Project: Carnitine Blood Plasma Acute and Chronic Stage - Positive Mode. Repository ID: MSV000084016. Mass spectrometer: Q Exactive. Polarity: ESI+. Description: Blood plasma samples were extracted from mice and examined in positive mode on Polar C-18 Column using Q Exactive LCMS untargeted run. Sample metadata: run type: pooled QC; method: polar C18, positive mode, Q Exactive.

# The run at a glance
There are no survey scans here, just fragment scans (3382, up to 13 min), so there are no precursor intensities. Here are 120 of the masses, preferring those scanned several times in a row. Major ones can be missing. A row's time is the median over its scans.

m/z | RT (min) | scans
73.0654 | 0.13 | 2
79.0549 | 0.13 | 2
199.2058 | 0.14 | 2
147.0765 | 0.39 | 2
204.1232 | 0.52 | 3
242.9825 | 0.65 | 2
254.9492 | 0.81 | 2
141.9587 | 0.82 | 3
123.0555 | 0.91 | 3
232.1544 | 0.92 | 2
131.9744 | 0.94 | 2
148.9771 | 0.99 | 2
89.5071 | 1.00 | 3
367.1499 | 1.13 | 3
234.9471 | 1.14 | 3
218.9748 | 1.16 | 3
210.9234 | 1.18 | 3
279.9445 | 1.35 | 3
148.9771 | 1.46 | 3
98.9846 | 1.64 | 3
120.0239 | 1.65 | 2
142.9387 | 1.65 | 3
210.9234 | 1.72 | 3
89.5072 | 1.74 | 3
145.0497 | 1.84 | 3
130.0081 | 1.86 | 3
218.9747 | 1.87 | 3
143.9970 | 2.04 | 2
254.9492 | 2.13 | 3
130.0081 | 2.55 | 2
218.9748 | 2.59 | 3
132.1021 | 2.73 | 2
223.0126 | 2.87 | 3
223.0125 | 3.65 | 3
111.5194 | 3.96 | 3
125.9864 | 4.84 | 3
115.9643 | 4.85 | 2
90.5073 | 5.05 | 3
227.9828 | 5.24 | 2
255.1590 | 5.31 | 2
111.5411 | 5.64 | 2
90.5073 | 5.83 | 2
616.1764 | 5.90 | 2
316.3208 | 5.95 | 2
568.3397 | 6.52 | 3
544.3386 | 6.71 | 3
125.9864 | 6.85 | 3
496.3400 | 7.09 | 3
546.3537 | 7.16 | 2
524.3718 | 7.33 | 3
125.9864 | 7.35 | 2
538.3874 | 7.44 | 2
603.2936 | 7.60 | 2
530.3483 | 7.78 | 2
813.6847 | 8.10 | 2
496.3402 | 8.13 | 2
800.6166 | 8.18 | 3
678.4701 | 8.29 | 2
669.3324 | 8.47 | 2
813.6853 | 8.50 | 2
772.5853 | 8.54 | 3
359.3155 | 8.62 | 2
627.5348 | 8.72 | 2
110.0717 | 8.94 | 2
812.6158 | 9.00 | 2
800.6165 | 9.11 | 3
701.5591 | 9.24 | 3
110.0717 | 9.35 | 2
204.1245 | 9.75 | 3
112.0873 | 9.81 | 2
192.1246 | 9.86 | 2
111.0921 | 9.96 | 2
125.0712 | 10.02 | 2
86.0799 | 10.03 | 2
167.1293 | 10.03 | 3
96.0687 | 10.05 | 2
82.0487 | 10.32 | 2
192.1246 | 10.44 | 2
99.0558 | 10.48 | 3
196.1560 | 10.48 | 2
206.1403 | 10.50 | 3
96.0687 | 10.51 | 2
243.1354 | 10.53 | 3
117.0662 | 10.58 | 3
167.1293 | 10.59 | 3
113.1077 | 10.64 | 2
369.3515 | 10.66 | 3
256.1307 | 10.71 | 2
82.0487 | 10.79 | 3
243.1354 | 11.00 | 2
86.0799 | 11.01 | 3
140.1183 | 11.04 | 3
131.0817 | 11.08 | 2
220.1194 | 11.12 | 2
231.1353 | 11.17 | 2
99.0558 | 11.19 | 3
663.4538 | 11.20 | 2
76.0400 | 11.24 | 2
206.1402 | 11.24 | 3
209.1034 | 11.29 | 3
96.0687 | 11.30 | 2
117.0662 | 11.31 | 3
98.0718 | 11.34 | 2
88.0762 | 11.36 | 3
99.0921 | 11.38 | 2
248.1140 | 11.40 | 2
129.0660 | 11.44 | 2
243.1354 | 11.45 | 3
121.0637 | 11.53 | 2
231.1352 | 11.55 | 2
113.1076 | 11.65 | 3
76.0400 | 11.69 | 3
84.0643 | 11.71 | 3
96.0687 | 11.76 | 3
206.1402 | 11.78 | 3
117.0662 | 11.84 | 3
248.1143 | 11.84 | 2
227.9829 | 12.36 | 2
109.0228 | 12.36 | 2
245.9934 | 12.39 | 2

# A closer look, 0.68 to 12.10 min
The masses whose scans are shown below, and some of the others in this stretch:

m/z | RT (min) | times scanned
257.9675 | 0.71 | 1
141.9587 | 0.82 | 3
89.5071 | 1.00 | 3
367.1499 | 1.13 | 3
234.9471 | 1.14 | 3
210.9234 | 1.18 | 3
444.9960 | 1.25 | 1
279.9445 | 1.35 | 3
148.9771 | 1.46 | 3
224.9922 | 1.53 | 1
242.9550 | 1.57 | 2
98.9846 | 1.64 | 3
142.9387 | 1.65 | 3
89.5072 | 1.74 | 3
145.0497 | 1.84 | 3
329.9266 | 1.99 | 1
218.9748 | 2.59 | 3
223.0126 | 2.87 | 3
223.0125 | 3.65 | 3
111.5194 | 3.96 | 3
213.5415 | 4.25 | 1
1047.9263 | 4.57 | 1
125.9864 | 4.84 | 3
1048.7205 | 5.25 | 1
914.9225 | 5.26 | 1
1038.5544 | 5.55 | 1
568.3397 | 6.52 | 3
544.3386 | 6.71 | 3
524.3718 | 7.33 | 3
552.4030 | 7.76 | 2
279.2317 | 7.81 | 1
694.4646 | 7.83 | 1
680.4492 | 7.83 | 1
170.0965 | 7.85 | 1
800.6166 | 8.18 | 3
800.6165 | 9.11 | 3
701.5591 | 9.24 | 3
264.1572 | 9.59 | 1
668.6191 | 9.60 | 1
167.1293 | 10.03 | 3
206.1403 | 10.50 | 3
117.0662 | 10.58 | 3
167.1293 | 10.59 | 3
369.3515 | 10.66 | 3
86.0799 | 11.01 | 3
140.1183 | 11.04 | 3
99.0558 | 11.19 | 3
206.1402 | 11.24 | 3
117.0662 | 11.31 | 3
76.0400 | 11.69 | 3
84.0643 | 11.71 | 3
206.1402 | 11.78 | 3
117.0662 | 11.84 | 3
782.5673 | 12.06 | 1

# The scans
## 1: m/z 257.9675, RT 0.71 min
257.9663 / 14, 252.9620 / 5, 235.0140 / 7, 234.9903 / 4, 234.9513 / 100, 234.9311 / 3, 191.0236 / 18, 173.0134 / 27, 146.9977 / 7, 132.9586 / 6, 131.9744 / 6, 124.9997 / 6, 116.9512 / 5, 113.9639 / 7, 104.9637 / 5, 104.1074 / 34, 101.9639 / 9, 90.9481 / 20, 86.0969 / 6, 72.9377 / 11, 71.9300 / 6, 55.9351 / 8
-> Reads as inorganic or metal-containing ion.

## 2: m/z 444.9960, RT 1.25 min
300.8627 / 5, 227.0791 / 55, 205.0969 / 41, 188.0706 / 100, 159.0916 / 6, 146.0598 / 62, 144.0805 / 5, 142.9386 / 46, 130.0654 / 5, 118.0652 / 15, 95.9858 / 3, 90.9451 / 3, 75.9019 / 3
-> Low-mass fragments fit 159.0916 C10H11N2+, 118.0652 C8H8N+.

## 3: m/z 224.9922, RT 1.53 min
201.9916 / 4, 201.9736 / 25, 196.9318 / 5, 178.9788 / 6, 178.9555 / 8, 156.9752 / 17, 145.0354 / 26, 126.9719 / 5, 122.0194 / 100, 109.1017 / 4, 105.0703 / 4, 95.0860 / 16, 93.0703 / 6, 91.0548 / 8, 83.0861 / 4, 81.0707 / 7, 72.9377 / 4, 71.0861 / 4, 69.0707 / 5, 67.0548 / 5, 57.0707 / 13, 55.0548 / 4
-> Precursor loses SO3 to 145.0354.

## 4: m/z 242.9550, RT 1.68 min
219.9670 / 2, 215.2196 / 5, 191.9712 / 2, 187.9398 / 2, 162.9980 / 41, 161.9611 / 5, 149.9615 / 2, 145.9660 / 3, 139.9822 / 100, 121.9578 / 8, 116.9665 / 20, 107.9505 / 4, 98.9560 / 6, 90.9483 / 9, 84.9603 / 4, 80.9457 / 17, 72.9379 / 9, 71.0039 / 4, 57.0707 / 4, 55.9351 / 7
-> Reads as inorganic or metal-containing ion.

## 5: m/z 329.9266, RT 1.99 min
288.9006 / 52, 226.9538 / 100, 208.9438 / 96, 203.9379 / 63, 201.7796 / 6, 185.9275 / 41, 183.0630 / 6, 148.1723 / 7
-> Reads as inorganic or metal-containing ion.

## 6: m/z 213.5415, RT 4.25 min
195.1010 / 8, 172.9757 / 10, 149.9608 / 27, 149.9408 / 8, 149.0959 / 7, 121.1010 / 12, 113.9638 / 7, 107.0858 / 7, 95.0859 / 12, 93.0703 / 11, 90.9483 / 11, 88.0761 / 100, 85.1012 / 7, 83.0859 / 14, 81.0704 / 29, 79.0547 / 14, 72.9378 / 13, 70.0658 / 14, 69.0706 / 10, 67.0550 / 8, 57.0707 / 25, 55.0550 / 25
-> No annotation.

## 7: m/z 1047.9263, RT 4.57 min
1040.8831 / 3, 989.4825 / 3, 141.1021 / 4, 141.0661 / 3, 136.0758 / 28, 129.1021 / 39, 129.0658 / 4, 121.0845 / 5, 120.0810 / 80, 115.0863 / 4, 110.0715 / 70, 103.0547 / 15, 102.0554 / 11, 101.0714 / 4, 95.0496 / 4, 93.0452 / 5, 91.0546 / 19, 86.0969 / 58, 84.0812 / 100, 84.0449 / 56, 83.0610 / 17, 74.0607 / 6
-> Low-mass fragments fit 120.0810 C8H10N+, 110.0715 C5H8N3+, 103.0547 C8H7+, 102.0554 C4H8NO2+, 93.0452 C5H5N2+, 91.0546 C7H7+, 86.0969 C5H12N+, 84.0812 C5H10N+, 84.0449 C4H6NO+, 83.0610 C4H7N2+, 74.0607 C3H8NO+. Commonly read as 120.0810 (phenylalanine immonium), 110.0715 (histidine immonium), 91.0546 (benzyl or tropylium), though other structures fit.

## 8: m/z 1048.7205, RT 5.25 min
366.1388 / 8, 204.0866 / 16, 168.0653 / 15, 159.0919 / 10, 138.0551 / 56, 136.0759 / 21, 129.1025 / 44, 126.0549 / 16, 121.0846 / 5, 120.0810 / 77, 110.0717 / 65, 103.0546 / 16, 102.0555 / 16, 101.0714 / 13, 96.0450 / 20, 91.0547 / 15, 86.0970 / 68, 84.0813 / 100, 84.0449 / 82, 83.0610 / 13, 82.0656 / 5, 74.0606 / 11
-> Low-mass fragments fit 159.0919 C10H11N2+, 136.0759 C8H10NO+, 129.1025 C6H13N2O+, 120.0810 C8H10N+, 110.0717 C5H8N3+, 103.0546 C8H7+, 102.0555 C4H8NO2+, 101.0714 C4H9N2O+, 96.0450 C5H6NO+, 91.0547 C7H7+, 86.0970 C5H12N+, 84.0813 C5H10N+, 84.0449 C4H6NO+, 83.0610 C4H7N2+, 74.0606 C3H8NO+. Commonly read as 136.0759 (tyrosine immonium), 120.0810 (phenylalanine immonium), 110.0717 (histidine immonium), though other structures fit.

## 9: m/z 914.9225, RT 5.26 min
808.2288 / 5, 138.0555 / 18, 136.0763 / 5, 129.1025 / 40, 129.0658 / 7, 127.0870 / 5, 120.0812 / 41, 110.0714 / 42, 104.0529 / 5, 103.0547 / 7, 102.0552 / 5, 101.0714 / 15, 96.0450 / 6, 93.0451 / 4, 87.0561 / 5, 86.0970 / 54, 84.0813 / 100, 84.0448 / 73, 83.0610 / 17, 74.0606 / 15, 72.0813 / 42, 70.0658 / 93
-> Low-mass fragments fit 138.0555 C7H8NO2+, 136.0763 C8H10NO+, 129.1025 C6H13N2O+, 129.0658 C5H9N2O2+, 120.0812 C8H10N+, 110.0714 C5H8N3+, 103.0547 C8H7+, 101.0714 C4H9N2O+, 96.0450 C5H6NO+, 86.0970 C5H12N+, 84.0813 C5H10N+, 84.0448 C4H6NO+, 83.0610 C4H7N2+, 74.0606 C3H8NO+, 72.0813 C4H10N+, 70.0658 C4H8N+. Commonly read as 120.0812 (phenylalanine immonium), 110.0714 (histidine immonium), 86.0970 (leucine or isoleucine immonium), though other structures fit.

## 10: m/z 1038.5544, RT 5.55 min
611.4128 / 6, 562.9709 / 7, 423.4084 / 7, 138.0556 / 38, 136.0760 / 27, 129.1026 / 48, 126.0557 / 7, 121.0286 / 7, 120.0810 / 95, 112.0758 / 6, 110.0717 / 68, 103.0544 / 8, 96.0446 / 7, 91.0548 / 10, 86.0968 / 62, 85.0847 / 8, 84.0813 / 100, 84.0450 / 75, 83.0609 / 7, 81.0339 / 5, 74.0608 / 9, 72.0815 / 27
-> Low-mass fragments fit 138.0556 C7H8NO2+, 136.0760 C8H10NO+, 129.1026 C6H13N2O+, 126.0557 C6H8NO2+, 120.0810 C8H10N+, 110.0717 C5H8N3+, 103.0544 C8H7+, 96.0446 C5H6NO+, 91.0548 C7H7+, 86.0968 C5H12N+, 84.0813 C5H10N+, 84.0450 C4H6NO+, 83.0609 C4H7N2+, 81.0339 C5H5O+, 74.0608 C3H8NO+, 72.0815 C4H10N+. Commonly read as 136.0760 (tyrosine immonium), 120.0810 (phenylalanine immonium), 110.0717 (histidine immonium), though other structures fit.

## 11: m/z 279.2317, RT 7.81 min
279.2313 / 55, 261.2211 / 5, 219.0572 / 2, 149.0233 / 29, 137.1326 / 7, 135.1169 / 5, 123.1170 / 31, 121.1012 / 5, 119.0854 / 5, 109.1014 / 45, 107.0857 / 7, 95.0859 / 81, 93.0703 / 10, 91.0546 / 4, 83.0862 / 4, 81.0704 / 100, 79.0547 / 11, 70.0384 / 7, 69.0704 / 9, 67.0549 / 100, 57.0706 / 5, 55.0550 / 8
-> Composition C18H31O2+; not identified further. Class: Fatty Acyls.
Annotated peaks: 279.2313: C18H31O2+ precursor; 261.2211: C18H29O+ loss of H2O; 137.1326: C10H17+ loss of C8H14O2; 135.1169: C10H15+ loss of C8H16O2; 123.1170: C9H15+ loss of C9H16O2; 121.1012: C9H13+ loss of C9H18O2; 119.0854: C9H11+ loss of C9H20O2; 109.1014: C8H13+ loss of C10H18O2; 107.0857: C8H11+ loss of C10H20O2; 95.0859: C7H11+ loss of C11H20O2; 93.0703: C7H9+ loss of C11H22O2; 83.0862: C6H11+ loss of C12H20O2; 81.0704: C6H9+ loss of C12H22O2; 79.0547: C6H7+; 69.0704: C5H9+; 67.0549: C5H7+; 57.0706: C4H9+; 55.0550: C4H7+

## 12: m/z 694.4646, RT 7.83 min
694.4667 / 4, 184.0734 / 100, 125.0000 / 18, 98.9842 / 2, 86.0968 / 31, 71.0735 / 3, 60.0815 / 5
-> [M]+ of PC 27:1;O2, C35H69NO10P.
Annotated peaks: 694.4667: C35H69NO10P+ precursor; 184.0734: C5H15NO4P+; 125.0000: C2H6O4P+; 86.0968: C5H12N+; 60.0815: C3H10N+

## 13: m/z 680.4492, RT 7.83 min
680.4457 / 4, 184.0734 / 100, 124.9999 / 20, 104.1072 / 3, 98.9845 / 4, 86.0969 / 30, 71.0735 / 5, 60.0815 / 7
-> Composition C34H67NO10P+; not identified further. Class: Glycerophospholipids.
Annotated peaks: 680.4457: C34H67NO10P+ precursor; 184.0734: C5H15NO4P+; 124.9999: C2H6O4P+; 86.0969: C5H12N+; 60.0815: C3H10N+

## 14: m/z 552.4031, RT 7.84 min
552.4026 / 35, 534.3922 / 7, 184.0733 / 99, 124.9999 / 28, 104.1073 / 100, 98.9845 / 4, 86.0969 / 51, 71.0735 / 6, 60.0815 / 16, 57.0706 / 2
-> Level 3: LPC 20:0 | C28H58NO7P | [M+H]+. Branching and the place of the chain on the backbone are not determined.
Annotated peaks: 552.4026: C28H59NO7P+ precursor; 534.3922: C28H57NO6P+ loss of H2O; 184.0733: C5H15NO4P+; 124.9999: C2H6O4P+; 104.1073: C5H14NO+; 86.0969: C5H12N+; 60.0815: C3H10N+

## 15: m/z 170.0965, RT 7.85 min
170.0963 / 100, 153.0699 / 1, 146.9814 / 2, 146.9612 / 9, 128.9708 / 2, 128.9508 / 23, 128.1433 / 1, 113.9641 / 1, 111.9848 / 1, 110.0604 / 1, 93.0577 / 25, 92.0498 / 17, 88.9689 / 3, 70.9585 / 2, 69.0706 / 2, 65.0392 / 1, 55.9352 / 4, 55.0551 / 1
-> Composition C12H12N+; not identified further.
Annotated peaks: 170.0963: C12H12N+ precursor; 93.0577: C6H7N+•; 92.0498: C6H6N+ loss of C6H6; 65.0392: C5H5+ loss of C7H7N

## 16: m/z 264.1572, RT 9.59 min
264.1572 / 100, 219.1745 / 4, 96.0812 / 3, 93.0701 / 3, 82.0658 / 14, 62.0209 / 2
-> Low-mass fragments fit 96.0812 C6H10N+, 93.0701 C7H9+, 82.0658 C5H8N+.

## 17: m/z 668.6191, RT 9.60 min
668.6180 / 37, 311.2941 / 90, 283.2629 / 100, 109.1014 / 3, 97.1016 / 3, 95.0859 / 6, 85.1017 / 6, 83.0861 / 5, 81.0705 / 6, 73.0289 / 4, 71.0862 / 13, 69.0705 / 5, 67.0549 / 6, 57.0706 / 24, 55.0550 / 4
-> Tentative composition C41H82NO5+.
Annotated peaks: 668.6180: C41H82NO5+ precursor; 311.2941: C20H39O2+; 283.2629: C18H35O2+; 95.0859: C7H11+; 85.1017: C6H13+; 83.0861: C6H11+; 81.0705: C6H9+; 71.0862: C5H11+; 69.0705: C5H9+; 67.0549: C5H7+; 57.0706: C4H9+; 55.0550: C4H7+

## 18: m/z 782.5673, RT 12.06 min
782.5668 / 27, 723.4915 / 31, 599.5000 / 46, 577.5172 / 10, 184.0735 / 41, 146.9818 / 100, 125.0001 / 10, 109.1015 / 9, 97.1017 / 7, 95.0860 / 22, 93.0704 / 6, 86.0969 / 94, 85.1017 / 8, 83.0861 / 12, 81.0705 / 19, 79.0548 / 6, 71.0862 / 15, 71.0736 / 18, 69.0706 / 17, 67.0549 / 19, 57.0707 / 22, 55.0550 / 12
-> Tentative composition C42H82NNaO8P+.
Annotated peaks: 782.5668: C42H82NNaO8P+ precursor; 577.5172: C35H70NaO4+; 146.9818: C2H5NaO4P+; 109.1015: C8H13+; 97.1017: C7H13+; 95.0860: C7H11+; 93.0704: C7H9+; 86.0969: C5H12N+; 85.1017: C6H13+; 83.0861: C6H11+; 81.0705: C6H9+; 79.0548: C6H7+; 71.0862: C5H11+; 69.0706: C5H9+; 67.0549: C5H7+; 57.0707: C4H9+; 55.0550: C4H7+

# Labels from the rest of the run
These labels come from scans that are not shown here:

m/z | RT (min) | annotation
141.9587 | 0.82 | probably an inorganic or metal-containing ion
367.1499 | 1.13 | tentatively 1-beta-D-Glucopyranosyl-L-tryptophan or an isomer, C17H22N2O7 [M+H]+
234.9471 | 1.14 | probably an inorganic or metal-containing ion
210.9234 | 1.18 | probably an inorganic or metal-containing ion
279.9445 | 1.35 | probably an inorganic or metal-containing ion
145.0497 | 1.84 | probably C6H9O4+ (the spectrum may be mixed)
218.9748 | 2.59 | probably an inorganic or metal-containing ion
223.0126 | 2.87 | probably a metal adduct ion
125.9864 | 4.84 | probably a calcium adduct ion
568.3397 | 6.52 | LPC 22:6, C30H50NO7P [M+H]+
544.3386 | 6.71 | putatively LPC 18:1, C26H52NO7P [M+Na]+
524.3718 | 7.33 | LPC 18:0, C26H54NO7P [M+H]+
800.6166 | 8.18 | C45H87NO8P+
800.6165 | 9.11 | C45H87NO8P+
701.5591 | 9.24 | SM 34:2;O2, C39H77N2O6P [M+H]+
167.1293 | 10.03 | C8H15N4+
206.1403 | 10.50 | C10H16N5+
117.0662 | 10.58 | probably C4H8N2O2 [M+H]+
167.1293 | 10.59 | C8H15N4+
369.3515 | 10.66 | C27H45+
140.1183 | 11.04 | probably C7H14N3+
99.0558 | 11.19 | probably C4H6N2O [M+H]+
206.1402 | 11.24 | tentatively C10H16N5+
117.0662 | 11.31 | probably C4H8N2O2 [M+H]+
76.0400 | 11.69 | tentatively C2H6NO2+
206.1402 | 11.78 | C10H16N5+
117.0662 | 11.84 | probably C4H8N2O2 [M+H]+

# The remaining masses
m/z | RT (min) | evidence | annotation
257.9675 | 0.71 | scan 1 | probably an inorganic or metal-containing ion
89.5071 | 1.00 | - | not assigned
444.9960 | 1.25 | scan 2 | not assigned
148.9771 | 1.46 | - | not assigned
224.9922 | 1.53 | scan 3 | not assigned
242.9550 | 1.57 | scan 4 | probably an inorganic or metal-containing ion
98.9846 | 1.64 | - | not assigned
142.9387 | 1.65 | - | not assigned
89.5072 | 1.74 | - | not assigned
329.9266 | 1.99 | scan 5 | probably an inorganic or metal-containing ion
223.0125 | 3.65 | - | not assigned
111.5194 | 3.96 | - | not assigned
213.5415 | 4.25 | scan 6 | not assigned
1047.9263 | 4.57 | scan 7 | not assigned
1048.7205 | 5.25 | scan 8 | not assigned
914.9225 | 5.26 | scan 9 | not assigned
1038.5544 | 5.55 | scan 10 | not assigned
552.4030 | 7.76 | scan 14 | LPC 20:0, C28H58NO7P [M+H]+
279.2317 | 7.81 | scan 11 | C18H31O2+
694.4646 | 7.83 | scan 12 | PC 27:1;O2, C35H69NO10P [M]+
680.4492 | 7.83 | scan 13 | C34H67NO10P+
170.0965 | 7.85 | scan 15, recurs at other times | C12H12N+ (perhaps background, or a peak's tail)
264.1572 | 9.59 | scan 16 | not assigned
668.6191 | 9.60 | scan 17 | tentatively C41H82NO5+
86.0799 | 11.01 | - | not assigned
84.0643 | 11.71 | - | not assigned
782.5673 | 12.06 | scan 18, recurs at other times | tentatively C42H82NNaO8P+ (perhaps background, or a peak's tail)